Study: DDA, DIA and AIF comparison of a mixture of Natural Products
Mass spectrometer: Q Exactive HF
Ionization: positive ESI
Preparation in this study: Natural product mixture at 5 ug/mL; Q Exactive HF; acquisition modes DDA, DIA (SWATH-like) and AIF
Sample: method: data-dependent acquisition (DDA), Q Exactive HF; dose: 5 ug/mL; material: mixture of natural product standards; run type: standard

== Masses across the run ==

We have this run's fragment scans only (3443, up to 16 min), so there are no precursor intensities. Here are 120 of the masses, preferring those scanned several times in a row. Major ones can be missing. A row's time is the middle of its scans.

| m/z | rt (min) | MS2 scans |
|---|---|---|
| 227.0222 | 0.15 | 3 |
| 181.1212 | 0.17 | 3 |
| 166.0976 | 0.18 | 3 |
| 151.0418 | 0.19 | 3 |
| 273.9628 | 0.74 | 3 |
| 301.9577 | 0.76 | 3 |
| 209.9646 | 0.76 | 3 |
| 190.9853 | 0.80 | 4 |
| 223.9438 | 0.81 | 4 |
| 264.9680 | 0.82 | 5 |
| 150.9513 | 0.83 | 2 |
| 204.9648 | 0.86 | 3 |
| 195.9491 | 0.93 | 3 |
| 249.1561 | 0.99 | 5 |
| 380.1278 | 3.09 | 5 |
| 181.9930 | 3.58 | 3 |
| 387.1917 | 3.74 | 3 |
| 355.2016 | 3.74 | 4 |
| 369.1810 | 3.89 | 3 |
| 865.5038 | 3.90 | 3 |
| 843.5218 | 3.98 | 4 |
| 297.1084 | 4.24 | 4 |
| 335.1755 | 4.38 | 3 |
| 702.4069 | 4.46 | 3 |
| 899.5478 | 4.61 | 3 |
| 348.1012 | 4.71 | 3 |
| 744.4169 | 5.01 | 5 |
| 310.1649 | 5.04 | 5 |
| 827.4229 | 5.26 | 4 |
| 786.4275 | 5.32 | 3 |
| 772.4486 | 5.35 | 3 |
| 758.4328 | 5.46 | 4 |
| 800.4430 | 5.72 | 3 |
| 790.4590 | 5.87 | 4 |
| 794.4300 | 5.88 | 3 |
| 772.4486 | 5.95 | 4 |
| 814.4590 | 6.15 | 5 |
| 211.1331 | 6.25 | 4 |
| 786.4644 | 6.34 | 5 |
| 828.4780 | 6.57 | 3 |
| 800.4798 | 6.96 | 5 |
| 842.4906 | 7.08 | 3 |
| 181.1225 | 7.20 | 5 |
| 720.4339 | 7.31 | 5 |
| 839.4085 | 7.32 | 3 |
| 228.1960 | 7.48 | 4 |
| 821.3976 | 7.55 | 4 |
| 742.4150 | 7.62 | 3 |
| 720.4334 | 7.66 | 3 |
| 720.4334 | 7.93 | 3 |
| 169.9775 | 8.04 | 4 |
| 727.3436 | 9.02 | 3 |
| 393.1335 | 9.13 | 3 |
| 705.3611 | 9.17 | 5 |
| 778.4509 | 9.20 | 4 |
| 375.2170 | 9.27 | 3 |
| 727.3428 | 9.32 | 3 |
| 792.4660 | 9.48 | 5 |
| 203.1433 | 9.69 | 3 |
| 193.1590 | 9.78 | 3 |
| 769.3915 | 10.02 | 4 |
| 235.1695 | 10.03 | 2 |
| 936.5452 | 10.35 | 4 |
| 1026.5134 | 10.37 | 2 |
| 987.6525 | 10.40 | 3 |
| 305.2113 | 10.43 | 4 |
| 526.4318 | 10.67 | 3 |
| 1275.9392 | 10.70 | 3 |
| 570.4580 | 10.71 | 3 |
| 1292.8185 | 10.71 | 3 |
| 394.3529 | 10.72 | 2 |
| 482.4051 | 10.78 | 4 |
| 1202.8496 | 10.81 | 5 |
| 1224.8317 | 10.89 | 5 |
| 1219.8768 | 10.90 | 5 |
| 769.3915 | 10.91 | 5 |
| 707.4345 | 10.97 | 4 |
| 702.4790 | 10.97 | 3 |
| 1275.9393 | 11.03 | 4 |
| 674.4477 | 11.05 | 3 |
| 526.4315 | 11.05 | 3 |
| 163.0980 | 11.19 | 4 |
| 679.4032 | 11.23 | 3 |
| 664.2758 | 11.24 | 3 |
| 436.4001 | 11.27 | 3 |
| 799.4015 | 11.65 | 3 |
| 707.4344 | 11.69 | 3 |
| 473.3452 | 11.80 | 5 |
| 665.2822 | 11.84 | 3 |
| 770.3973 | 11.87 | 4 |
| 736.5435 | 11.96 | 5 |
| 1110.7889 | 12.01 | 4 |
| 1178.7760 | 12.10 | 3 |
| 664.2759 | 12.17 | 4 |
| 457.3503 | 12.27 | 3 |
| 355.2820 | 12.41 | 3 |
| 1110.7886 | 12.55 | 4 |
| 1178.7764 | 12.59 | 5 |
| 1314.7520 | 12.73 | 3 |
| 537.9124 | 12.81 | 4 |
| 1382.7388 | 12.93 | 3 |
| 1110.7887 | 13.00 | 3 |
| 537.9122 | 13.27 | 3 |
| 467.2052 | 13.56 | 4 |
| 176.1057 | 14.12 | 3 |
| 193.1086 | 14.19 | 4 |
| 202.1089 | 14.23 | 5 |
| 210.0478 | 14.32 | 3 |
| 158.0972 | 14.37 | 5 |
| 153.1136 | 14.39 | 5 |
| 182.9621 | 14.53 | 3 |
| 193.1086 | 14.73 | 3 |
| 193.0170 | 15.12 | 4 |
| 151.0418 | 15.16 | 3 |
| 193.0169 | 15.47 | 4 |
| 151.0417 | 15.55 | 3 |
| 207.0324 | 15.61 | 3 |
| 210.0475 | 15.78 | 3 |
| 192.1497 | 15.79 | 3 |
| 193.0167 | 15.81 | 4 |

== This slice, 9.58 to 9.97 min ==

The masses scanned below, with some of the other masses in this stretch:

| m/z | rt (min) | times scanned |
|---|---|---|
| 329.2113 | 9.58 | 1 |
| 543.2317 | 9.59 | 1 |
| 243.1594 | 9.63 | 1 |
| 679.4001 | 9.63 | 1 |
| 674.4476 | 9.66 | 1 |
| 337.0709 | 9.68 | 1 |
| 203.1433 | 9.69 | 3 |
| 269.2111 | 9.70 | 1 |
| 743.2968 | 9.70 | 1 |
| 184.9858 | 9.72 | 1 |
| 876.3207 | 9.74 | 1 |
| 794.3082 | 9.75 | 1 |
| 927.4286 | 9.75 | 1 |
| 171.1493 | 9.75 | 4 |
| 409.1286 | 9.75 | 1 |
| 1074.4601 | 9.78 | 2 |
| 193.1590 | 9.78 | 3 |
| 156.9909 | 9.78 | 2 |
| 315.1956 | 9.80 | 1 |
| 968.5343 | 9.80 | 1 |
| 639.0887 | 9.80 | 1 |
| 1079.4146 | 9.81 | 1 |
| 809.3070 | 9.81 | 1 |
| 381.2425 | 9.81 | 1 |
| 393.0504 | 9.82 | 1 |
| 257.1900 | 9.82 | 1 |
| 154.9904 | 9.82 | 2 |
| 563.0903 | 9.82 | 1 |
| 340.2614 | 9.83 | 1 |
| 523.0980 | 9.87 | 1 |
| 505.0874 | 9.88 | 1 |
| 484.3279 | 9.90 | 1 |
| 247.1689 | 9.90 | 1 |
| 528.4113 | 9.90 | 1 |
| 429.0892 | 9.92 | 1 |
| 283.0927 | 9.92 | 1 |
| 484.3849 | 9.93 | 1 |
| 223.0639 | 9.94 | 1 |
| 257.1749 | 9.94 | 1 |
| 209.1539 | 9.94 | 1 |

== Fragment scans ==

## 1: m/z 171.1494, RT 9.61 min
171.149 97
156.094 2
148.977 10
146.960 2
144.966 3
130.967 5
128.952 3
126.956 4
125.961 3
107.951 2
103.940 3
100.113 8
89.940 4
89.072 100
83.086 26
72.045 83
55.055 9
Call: C9H19N2O+; most likely C9H18N2O as [M+H]+. No structure assigned.
Assigned peaks: 171.149 = C9H19N2O+ precursor; 100.113 = C6H14N+ loss of C3H5NO; 89.072 = C3H9N2O+ loss of C6H10; 83.086 = C6H11+ loss of C3H8N2O; 72.045 = C3H6NO+ loss of C6H13N; 55.055 = C4H7+ loss of C5H12N2O
Candidates for C9H18N2O [M+H]+, with the chance of each: 3-Cyclohexyl-1,1-dimethylurea, CN(C)C(=O)NC1CCCCC1: 0.14; none of these: 0.86

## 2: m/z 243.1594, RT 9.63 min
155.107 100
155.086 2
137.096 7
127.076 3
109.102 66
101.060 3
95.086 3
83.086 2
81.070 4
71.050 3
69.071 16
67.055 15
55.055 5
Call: C13H23O4+; most likely C13H22O4 as [M+H]+. No structure assigned.
Assigned peaks: 155.107 = C9H15O2+ loss of C4H8O2; 137.096 = C9H13O+ loss of C4H10O3; 109.102 = C8H13+ loss of C5H10O4; 81.070 = C6H9+ loss of C7H14O4; 69.071 = C5H9+ loss of C8H14O4; 67.055 = C5H7+ loss of C8H16O4; 55.055 = C4H7+ loss of C9H16O4
Candidates for C13H22O4 [M+H]+, with the chance of each: (4-butyl-2-methyl-5-oxooxolan-3-yl) 2-methylpropanoate, CCCCC1C(=O)OC(C)C1OC(=O)C(C)C: 0.25; none of these: 0.75

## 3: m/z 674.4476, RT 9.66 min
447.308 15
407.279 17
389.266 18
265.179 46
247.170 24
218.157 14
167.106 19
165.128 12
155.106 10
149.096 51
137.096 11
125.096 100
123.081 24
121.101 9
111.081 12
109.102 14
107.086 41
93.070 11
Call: Tentatively Monensin B, COC(C(C)C(=O)O)C(C)C1OC2(CCC(C)(C3CCC(C)(C4OC(C5OC(O)(CO)C(C)CC5C)CC4C)O3)O2)CC(O)C1C or a related isomer (C35H60O11, [M+NH4]+). Class: Fatty Acyls.
Assigned peaks: 407.279 = C24H39O5+; 265.179 = C16H25O3+; 247.170 = C16H23O2+; 167.106 = C10H15O2+; 165.128 = C11H17O+; 155.106 = C9H15O2+; 149.096 = C10H13O+; 137.096 = C9H13O+; 125.096 = C8H13O+; 123.081 = C8H11O+; 121.101 = C9H13+; 111.081 = C7H11O+; 109.102 = C8H13+; 107.086 = C8H11+; 93.070 = C7H9+
Candidates for C35H60O11 [M+NH4]+, with the chance of each: Monensin B, COC(C(C)C(=O)O)C(C)C1OC2(CCC(C)(C3CCC(C)(C4OC(C5OC(O)(CO)C(C)CC5C)CC4C)O3)O2)CC(O)C1C: 0.24; CCC1(C2OC(C3OC(O)(CO)C(C)CC3C)CC2C)CCC(C2(C)CCC3(CC(O)C(C)C(C(C)C(O)C(C)C(=O)O)O3)O2)O1: 0.05; none of these: 0.71

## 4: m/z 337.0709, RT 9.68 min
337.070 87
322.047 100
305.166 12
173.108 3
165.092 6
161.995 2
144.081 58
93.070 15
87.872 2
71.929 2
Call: Low-mass fragments fit 165.092 C10H13O2+, 144.081 C10H10N+, 93.070 C7H9+.

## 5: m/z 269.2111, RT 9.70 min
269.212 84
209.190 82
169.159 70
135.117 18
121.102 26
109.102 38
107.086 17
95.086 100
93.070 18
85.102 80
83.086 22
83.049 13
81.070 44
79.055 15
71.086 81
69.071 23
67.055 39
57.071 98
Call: Composition C16H29O3+; not identified further.
Assigned peaks: 269.212 = C16H29O3+ precursor; 209.190 = C14H25O+ loss of C2H4O2; 169.159 = C11H21O+ loss of C5H8O2; 135.117 = C10H15+ loss of C6H14O3; 121.102 = C9H13+ loss of C7H16O3; 109.102 = C8H13+ loss of C8H16O3; 107.086 = C8H11+ loss of C8H18O3; 95.086 = C7H11+ loss of C9H18O3; 93.070 = C7H9+ loss of C9H20O3; 85.102 = C6H13+ loss of C10H16O3; 83.086 = C6H11+ loss of C10H18O3; 83.049 = C5H7O+ loss of C11H22O2; 81.070 = C6H9+ loss of C10H20O3; 79.055 = C6H7+ loss of C10H22O3; 71.086 = C5H11+ loss of C11H18O3; 69.071 = C5H9+; 67.055 = C5H7+; 57.071 = C4H9+

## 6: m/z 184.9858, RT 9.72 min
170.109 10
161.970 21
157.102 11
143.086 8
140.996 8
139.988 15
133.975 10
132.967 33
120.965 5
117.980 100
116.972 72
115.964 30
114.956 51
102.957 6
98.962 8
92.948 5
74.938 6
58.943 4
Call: Reads as inorganic or metal-containing ion.

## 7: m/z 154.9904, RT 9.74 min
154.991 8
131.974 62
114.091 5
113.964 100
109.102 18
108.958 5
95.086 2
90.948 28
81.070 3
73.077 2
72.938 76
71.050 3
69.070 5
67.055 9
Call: Reads as inorganic or metal-containing ion.

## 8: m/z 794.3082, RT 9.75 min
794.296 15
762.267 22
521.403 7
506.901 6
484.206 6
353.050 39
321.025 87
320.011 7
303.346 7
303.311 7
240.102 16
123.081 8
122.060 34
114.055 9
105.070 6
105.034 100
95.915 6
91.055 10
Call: Low-mass fragments fit 123.081 C8H11O+, 122.060 C7H8NO+, 114.055 C5H8NO2+, 105.070 C8H9+, 91.055 C7H7+.

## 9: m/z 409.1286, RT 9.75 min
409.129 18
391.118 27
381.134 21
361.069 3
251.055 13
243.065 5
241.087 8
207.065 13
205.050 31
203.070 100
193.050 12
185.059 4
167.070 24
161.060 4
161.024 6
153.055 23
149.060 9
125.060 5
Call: Composition C23H21O7+; not identified further.
Assigned peaks: 409.129 = C23H21O7+ precursor; 391.118 = C23H19O6+ loss of H2O; 381.134 = C22H21O6+ loss of CO; 251.055 = C12H11O6+ loss of C11H10O; 243.065 = C14H11O4+ loss of C9H10O3; 241.087 = C15H13O3+ loss of C8H8O4; 207.065 = C11H11O4+; 205.050 = C11H9O4+; 203.070 = C12H11O3+; 193.050 = C10H9O4+; 167.070 = C9H11O3+; 161.024 = C9H5O3+; 153.055 = C8H9O3+; 149.060 = C9H9O2+; 125.060 = C7H9O2+

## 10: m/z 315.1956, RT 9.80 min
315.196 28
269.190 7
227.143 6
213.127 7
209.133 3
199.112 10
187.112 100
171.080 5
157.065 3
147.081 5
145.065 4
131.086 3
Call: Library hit: 1,4a-dimethyl-9-oxo-7-propan-2-yl-3,4,10,10a-tetrahydro-2H-phenanthrene-1-carboxylic acid; C20H26O3; [M+H]+; CC(C)c1ccc2c(c1)C(=O)CC1C(C)(C(=O)O)CCCC21C. Compound class: Lipids and lipid-like molecules / Prenol lipids.
Assigned peaks: 315.196 = C20H27O3+ precursor; 269.190 = C19H25O+ loss of CH2O2; 227.143 = C16H19O+ loss of C4H8O2; 213.127 = C15H17O+ loss of C5H10O2; 209.133 = C16H17+ loss of C4H10O3; 199.112 = C14H15O+ loss of C6H12O2; 187.112 = C13H15O+ loss of C7H12O2; 171.080 = C12H11O+ loss of C8H16O2; 147.081 = C10H11O+ loss of C10H16O2; 145.065 = C10H9O+ loss of C10H18O2; 131.086 = C10H11+ loss of C10H16O3

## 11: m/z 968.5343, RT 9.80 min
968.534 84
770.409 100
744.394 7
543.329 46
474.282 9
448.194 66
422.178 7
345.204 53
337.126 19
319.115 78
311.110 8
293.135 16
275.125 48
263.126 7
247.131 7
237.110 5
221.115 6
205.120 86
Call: Likely COC(CC1CCC(C)C(O)(C(=O)C(=O)N2CCCCC2C(=O)OC(CC(=O)C(C)C=C(C)C(O)C(OC)C(=O)C(C)CC(C)C=CC=O)C(C)CC2CCC(O)C(OC)C2)O1)C(C)=CC=O (C51H79NO15, [M+Na]+). Class: Carboxylic acids and derivatives.
Assigned peaks: 968.534 = C51H79NNaO15+ precursor; 770.409 = C40H61NNaO12+ loss of C11H18O3; 543.329 = C30H48NaO7+; 474.282 = C25H41NNaO6+; 448.194 = C21H31NNaO8+; 422.178 = C19H29NNaO8+; 345.204 = C19H30NaO4+; 337.126 = C15H22NaO7+; 319.115 = C15H20NaO6+; 311.110 = C13H20NaO7+; 293.135 = C14H22NaO5+; 275.125 = C14H20NaO4+; 263.126 = C13H20NaO4+; 247.131 = C13H20NaO3+; 237.110 = C11H18NaO4+; 221.115 = C11H18NaO3+; 205.120 = C11H18NaO2+
Candidates for C51H79NO15 [M+Na]+, with the chance of each: COC(CC1CCC(C)C(O)(C(=O)C(=O)N2CCCCC2C(=O)OC(CC(=O)C(C)C=C(C)C(O)C(OC)C(=O)C(C)CC(C)C=CC=O)C(C)CC2CCC(O)C(OC)C2)O1)C(C)=CC=O: 0.70; none of these: 0.30

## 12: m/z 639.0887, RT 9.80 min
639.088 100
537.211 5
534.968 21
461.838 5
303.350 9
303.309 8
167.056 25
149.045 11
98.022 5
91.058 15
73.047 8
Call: Reads as siloxane background ion.

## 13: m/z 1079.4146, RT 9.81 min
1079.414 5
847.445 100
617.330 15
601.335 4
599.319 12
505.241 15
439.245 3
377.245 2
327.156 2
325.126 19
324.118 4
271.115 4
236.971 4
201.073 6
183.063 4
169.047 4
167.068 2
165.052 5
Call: Level 2: Fidaxomicin | C52H74Cl2O18 | [M+Na]+ | CCc1c(Cl)c(O)c(Cl)c(O)c1C(=O)OC1C(C)OC(OCC2=CC=CCC(O)C(C)=CC(CC)C(OC3OC(C)(C)C(OC(=O)C(C)C)C(O)C3O)C(C)=CC(C)=CCC(C(C)O)OC2=O)C(OC)C1O No standard was run, so an isomer is possible. Class: Macrolides and analogues.
Assigned peaks: 1079.414 = C52H74Cl2NaO18+ precursor; 325.126 = C14H22NaO7+; 271.115 = C11H20NaO6+; 201.073 = C7H14NaO5+; 183.063 = C7H12NaO4+; 169.047 = C6H10NaO4+; 167.068 = C7H12NaO3+; 165.052 = C7H10NaO3+

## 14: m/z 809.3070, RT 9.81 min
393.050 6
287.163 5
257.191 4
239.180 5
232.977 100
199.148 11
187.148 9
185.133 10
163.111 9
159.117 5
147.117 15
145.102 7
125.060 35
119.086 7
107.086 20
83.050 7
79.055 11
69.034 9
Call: Tentatively CCc1c(Cl)c(O)c(Cl)c(O)c1C(=O)OC1C(C)OC(OCC2=CC=CCC(O)C(C)=CC(CC)C=C(C)C=C(C)C3CC(OC2=O)C(C)O3)C(OC)C1O or a related isomer (C41H54Cl2O12, [M+H]+).
Assigned peaks: 393.050 = C16H19Cl2O7+; 257.191 = C18H25O+; 239.180 = C18H23+; 232.977 = C9H7Cl2O3+; 199.148 = C15H19+; 187.148 = C14H19+; 185.133 = C14H17+; 163.111 = C11H15O+; 159.117 = C12H15+; 147.117 = C11H15+; 145.102 = C11H13+; 125.060 = C7H9O2+; 119.086 = C9H11+; 107.086 = C8H11+; 83.050 = C5H7O+; 79.055 = C6H7+; 69.034 = C4H5O+

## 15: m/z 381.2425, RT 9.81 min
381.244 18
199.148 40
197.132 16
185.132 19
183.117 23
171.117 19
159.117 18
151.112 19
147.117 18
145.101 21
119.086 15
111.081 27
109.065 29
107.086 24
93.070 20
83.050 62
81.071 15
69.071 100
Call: Composition C25H33O3+; not identified further.
Assigned peaks: 381.244 = C25H33O3+ precursor; 199.148 = C15H19+ loss of C10H14O3; 197.132 = C15H17+ loss of C10H16O3; 185.132 = C14H17+ loss of C11H16O3; 183.117 = C14H15+ loss of C11H18O3; 171.117 = C13H15+; 159.117 = C12H15+; 151.112 = C10H15O+; 147.117 = C11H15+; 145.101 = C11H13+; 119.086 = C9H11+; 111.081 = C7H11O+; 109.065 = C7H9O+; 107.086 = C8H11+; 93.070 = C7H9+; 83.050 = C5H7O+; 81.071 = C6H9+; 69.071 = C5H9+

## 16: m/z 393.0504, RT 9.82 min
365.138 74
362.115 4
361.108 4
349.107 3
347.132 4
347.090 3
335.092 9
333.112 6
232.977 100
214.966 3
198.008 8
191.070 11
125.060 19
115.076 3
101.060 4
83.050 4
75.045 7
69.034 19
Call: C16H19Cl2O7+; most likely C16H18Cl2O7 as [M+H]+. No structure assigned. A better scan would help confirm this.
Assigned peaks: 232.977 = C9H7Cl2O3+ loss of C7H12O4; 191.070 = C11H11O3+; 125.060 = C7H9O2+; 101.060 = C5H9O2+; 83.050 = C5H7O+; 75.045 = C3H7O2+; 69.034 = C4H5O+
Candidates for C16H20Cl2O8 [M+H-H2O]+, with the chance of each: CCc1c(Cl)c(O)c(Cl)c(O)c1C(=O)OC1C(C)OC(O)C(OC)C1O: 0.07; CCc1c(Cl)c(O)c(Cl)c(O)c1C(=O)OC1C(O)C(C)OC(O)C1OC: 0.04; none of these: 0.89

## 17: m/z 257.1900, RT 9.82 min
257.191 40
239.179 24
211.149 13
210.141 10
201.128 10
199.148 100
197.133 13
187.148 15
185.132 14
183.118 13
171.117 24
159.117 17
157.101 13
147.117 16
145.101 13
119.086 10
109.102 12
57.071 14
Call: Composition C18H25O+; not identified further.
Assigned peaks: 257.191 = C18H25O+ precursor; 239.179 = C18H23+ loss of H2O; 211.149 = C16H19+ loss of C2H6O; 210.141 = C16H18+•; 201.128 = C14H17O+ loss of C4H8; 199.148 = C15H19+ loss of C3H6O; 197.133 = C15H17+ loss of C3H8O; 187.148 = C14H19+ loss of C4H6O; 185.132 = C14H17+ loss of C4H8O; 183.118 = C14H15+ loss of C4H10O; 171.117 = C13H15+ loss of C5H10O; 159.117 = C12H15+ loss of C6H10O; 157.101 = C12H13+ loss of C6H12O; 147.117 = C11H15+ loss of C7H10O; 145.101 = C11H13+ loss of C7H12O; 119.086 = C9H11+ loss of C9H14O; 109.102 = C8H13+ loss of C10H12O; 57.071 = C4H9+

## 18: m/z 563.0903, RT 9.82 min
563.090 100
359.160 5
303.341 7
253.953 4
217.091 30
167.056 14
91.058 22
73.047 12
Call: Reads as siloxane background ion. A better scan would help confirm this.

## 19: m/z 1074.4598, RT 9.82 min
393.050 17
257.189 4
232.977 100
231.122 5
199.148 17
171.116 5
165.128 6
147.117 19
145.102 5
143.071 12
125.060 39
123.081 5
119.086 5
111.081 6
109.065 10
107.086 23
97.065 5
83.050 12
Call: Appears at about the same time as scan 13, and the two masses fit one molecule, C52H74Cl2O18, as [M+Na]+ there and [M+NH4]+ here. [M+NH4]+ of Fidaxomicin (C52H74Cl2O18); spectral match. CCc1c(Cl)c(O)c(Cl)c(O)c1C(=O)OC1C(C)OC(OCC2=CC=CCC(O)C(C)=CC(CC)C(OC3OC(C)(C)C(OC(=O)C(C)C)C(O)C3O)C(C)=CC(C)=CCC(C(C)O)OC2=O)C(OC)C1O Stereochemistry is not determined. Belongs to Macrolides and analogues.
Assigned peaks: 393.050 = C16H19Cl2O7+; 232.977 = C9H7Cl2O3+; 231.122 = C11H19O5+; 199.148 = C15H19+; 171.116 = C13H15+; 165.128 = C11H17O+; 147.117 = C11H15+; 145.102 = C11H13+; 143.071 = C7H11O3+; 125.060 = C7H9O2+; 123.081 = C8H11O+; 119.086 = C9H11+; 111.081 = C7H11O+; 109.065 = C7H9O+; 107.086 = C8H11+; 97.065 = C6H9O+; 83.050 = C5H7O+

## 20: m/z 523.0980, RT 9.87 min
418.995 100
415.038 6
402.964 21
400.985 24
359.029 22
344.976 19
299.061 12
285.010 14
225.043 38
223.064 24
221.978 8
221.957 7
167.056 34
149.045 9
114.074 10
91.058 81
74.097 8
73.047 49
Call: Reads as siloxane background ion.

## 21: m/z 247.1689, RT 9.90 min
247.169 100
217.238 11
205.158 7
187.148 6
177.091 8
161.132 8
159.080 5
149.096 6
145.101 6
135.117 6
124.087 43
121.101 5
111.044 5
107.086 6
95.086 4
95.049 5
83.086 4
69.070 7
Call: Ion formula probably C16H23O2+.
Assigned peaks: 247.169 = C16H23O2+ precursor; 205.158 = C14H21O+ loss of C2H2O; 187.148 = C14H19+ loss of C2H4O2; 177.091 = C11H13O2+ loss of C5H10; 161.132 = C12H17+ loss of C4H6O2; 159.080 = C11H11O+ loss of C5H12O; 149.096 = C10H13O+ loss of C6H10O; 145.101 = C11H13+ loss of C5H10O2; 135.117 = C10H15+ loss of C6H8O2; 121.101 = C9H13+ loss of C7H10O2; 111.044 = C6H7O2+ loss of C10H16; 107.086 = C8H11+ loss of C8H12O2; 95.086 = C7H11+ loss of C9H12O2; 95.049 = C6H7O+ loss of C10H16O; 83.086 = C6H11+ loss of C10H12O2; 69.070 = C5H9+ loss of C11H14O2

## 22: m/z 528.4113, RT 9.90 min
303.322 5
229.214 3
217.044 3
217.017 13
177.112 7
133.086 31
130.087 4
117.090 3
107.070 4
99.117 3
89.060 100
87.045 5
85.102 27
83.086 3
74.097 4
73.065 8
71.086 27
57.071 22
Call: [M+NH4]+ of C26H54O9; probably CCCCCCCCCCOCCOCCOCCOCCOCCOCCOCCOCCO or a near isomer. Class: Organooxygen compounds.
Assigned peaks: 177.112 = C8H17O4+; 133.086 = C6H13O3+; 89.060 = C4H9O2+; 87.045 = C4H7O2+; 85.102 = C6H13+; 73.065 = C4H9O+; 71.086 = C5H11+; 57.071 = C4H9+

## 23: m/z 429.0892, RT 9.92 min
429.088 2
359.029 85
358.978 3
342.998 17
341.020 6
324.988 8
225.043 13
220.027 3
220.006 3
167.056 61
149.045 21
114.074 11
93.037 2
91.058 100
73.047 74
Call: Reads as siloxane background ion.

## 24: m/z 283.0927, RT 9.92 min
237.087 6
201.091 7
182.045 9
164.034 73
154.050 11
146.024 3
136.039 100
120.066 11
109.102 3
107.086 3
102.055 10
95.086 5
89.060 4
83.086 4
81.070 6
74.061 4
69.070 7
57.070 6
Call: [M+H]+ of C12H14N2O6; best candidate, uncertain: N-(3-formamido-2-hydroxybenzoyl)-l-threonine, CC(O)C(NC(=O)c1cccc(NC=O)c1O)C(=O)O.
Assigned peaks: 237.087 = C11H13N2O4+ loss of CH2O2; 182.045 = C8H8NO4+ loss of C4H7NO2; 164.034 = C8H6NO3+ loss of C4H9NO3; 154.050 = C7H8NO3+ loss of C5H7NO3; 136.039 = C7H6NO2+ loss of C5H9NO4; 120.066 = C4H10NO3+ loss of C8H5NO3; 102.055 = C4H8NO2+ loss of C8H7NO4; 95.086 = C7H11+ loss of C5H4N2O6; 81.070 = C6H9+; 69.070 = C5H9+; 57.070 = C4H9+
Candidates for C12H14N2O6 [M+H]+, with the chance of each: N-(3-formamido-2-hydroxybenzoyl)-l-threonine, CC(O)C(NC(=O)c1cccc(NC=O)c1O)C(=O)O: 0.54; CC(OC(=O)c1cccc(NC=O)c1O)C(N)C(=O)O (in silico): 0.04; COC(=O)C(CO)NC(=O)c1cccc(NC=O)c1O: 0.04; none of these: 0.38

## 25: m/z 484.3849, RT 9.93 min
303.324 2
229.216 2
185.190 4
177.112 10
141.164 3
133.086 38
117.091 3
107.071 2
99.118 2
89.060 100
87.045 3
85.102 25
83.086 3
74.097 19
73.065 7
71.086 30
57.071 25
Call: Tentatively CCCCCCCCCCOCCOCCOCCOCCOCCOCCOCCO or a related isomer (C24H50O8, [M+NH4]+). Class: Organooxygen compounds.
Assigned peaks: 177.112 = C8H17O4+; 133.086 = C6H13O3+; 89.060 = C4H9O2+; 85.102 = C6H13+; 73.065 = C4H9O+; 71.086 = C5H11+; 57.071 = C4H9+

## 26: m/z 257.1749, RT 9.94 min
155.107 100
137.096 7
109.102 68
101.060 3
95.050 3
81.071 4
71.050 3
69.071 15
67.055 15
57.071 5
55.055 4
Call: C14H25O4+; most likely C14H24O4 as [M+H]+. No structure assigned.
Assigned peaks: 155.107 = C9H15O2+ loss of C5H10O2; 137.096 = C9H13O+ loss of C5H12O3; 109.102 = C8H13+ loss of C6H12O4; 69.071 = C5H9+ loss of C9H16O4; 67.055 = C5H7+ loss of C9H18O4; 57.071 = C4H9+; 55.055 = C4H7+

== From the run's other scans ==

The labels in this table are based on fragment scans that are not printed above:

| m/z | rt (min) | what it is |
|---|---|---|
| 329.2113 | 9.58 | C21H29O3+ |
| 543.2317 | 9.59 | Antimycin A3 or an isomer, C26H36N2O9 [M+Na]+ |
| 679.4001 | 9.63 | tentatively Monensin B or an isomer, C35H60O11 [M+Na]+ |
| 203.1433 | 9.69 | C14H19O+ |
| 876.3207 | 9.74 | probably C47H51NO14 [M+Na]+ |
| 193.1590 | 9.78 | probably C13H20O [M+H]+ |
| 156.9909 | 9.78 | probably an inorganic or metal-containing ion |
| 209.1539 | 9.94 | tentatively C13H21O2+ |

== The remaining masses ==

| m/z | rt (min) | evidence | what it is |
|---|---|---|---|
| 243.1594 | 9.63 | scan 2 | probably C13H22O4 [M+H]+ |
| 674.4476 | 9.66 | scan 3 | tentatively Monensin B or an isomer, C35H60O11 [M+NH4]+ |
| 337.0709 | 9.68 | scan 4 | not assigned |
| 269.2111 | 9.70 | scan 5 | C16H29O3+ |
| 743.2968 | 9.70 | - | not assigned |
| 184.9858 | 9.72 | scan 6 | probably an inorganic or metal-containing ion |
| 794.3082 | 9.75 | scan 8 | not assigned |
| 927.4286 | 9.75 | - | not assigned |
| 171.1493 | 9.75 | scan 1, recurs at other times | probably C9H18N2O [M+H]+ (perhaps background, or a peak's tail) |
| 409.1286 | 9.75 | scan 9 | C23H21O7+ |
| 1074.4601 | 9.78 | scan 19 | putatively Fidaxomicin or an isomer, C52H74Cl2O18 [M+NH4]+ |
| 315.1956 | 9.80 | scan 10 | putatively 1,4a-dimethyl-9-oxo-7-propan-2-yl-3,4,10,10a-tetrahydro-2H-phenanthrene-1-carboxylic acid, C20H26O3 [M+H]+ |
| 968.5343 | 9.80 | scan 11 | likely COC(CC1CCC(C)C(O)(C(=O)C(=O)N2CCCCC2C(=O)OC(CC(=O)C(C)C=C(C)C(O)C(OC)C(=O)C(C)CC(C)C=CC=O)C(C)CC2CCC(O)C(OC)C2)O1)C(C)=CC=O, C51H79NO15 [M+Na]+ |
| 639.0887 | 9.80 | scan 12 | probably a siloxane background ion |
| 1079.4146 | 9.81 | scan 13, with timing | probably [M+Na]+ of the molecule that gives 1074.4601 (putatively Fidaxomicin or an isomer) |
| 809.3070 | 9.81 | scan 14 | tentatively CCc1c(Cl)c(O)c(Cl)c(O)c1C(=O)OC1C(C)OC(OCC2=CC=CCC(O)C(C)=CC(CC)C=C(C)C=C(C)C3CC(OC2=O)C(C)O3)C(OC)C1O or an isomer, C41H54Cl2O12 [M+H]+ |
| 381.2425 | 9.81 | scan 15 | C25H33O3+ |
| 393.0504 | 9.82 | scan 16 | probably C16H18Cl2O7 [M+H]+ |
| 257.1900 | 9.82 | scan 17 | C18H25O+ |
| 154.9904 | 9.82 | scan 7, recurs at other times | probably an inorganic or metal-containing ion (perhaps background, or a peak's tail) |
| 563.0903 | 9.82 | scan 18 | probably a siloxane background ion |
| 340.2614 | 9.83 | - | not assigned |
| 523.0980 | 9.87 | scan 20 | probably a siloxane background ion |
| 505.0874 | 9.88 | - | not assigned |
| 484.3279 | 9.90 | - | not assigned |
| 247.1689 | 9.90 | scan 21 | tentatively C16H23O2+ |
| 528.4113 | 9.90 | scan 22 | likely CCCCCCCCCCOCCOCCOCCOCCOCCOCCOCCOCCO or an isomer, C26H54O9 [M+NH4]+, usually a lab contaminant |
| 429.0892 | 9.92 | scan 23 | probably a siloxane background ion |
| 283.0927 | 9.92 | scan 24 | tentatively N-(3-formamido-2-hydroxybenzoyl)-l-threonine, C12H14N2O6 [M+H]+ |
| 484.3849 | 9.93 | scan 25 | tentatively CCCCCCCCCCOCCOCCOCCOCCOCCOCCOCCO or an isomer, C24H50O8 [M+NH4]+, usually a lab contaminant |
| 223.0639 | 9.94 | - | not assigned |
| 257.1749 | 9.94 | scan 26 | probably C14H24O4 [M+H]+ |

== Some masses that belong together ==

- At 9.78 min, 2 masses probably come from one molecule, putatively Fidaxomicin or an isomer (C52H74Cl2O18): 1074.4601 [M+NH4]+ and 1079.4146 [M+Na]+.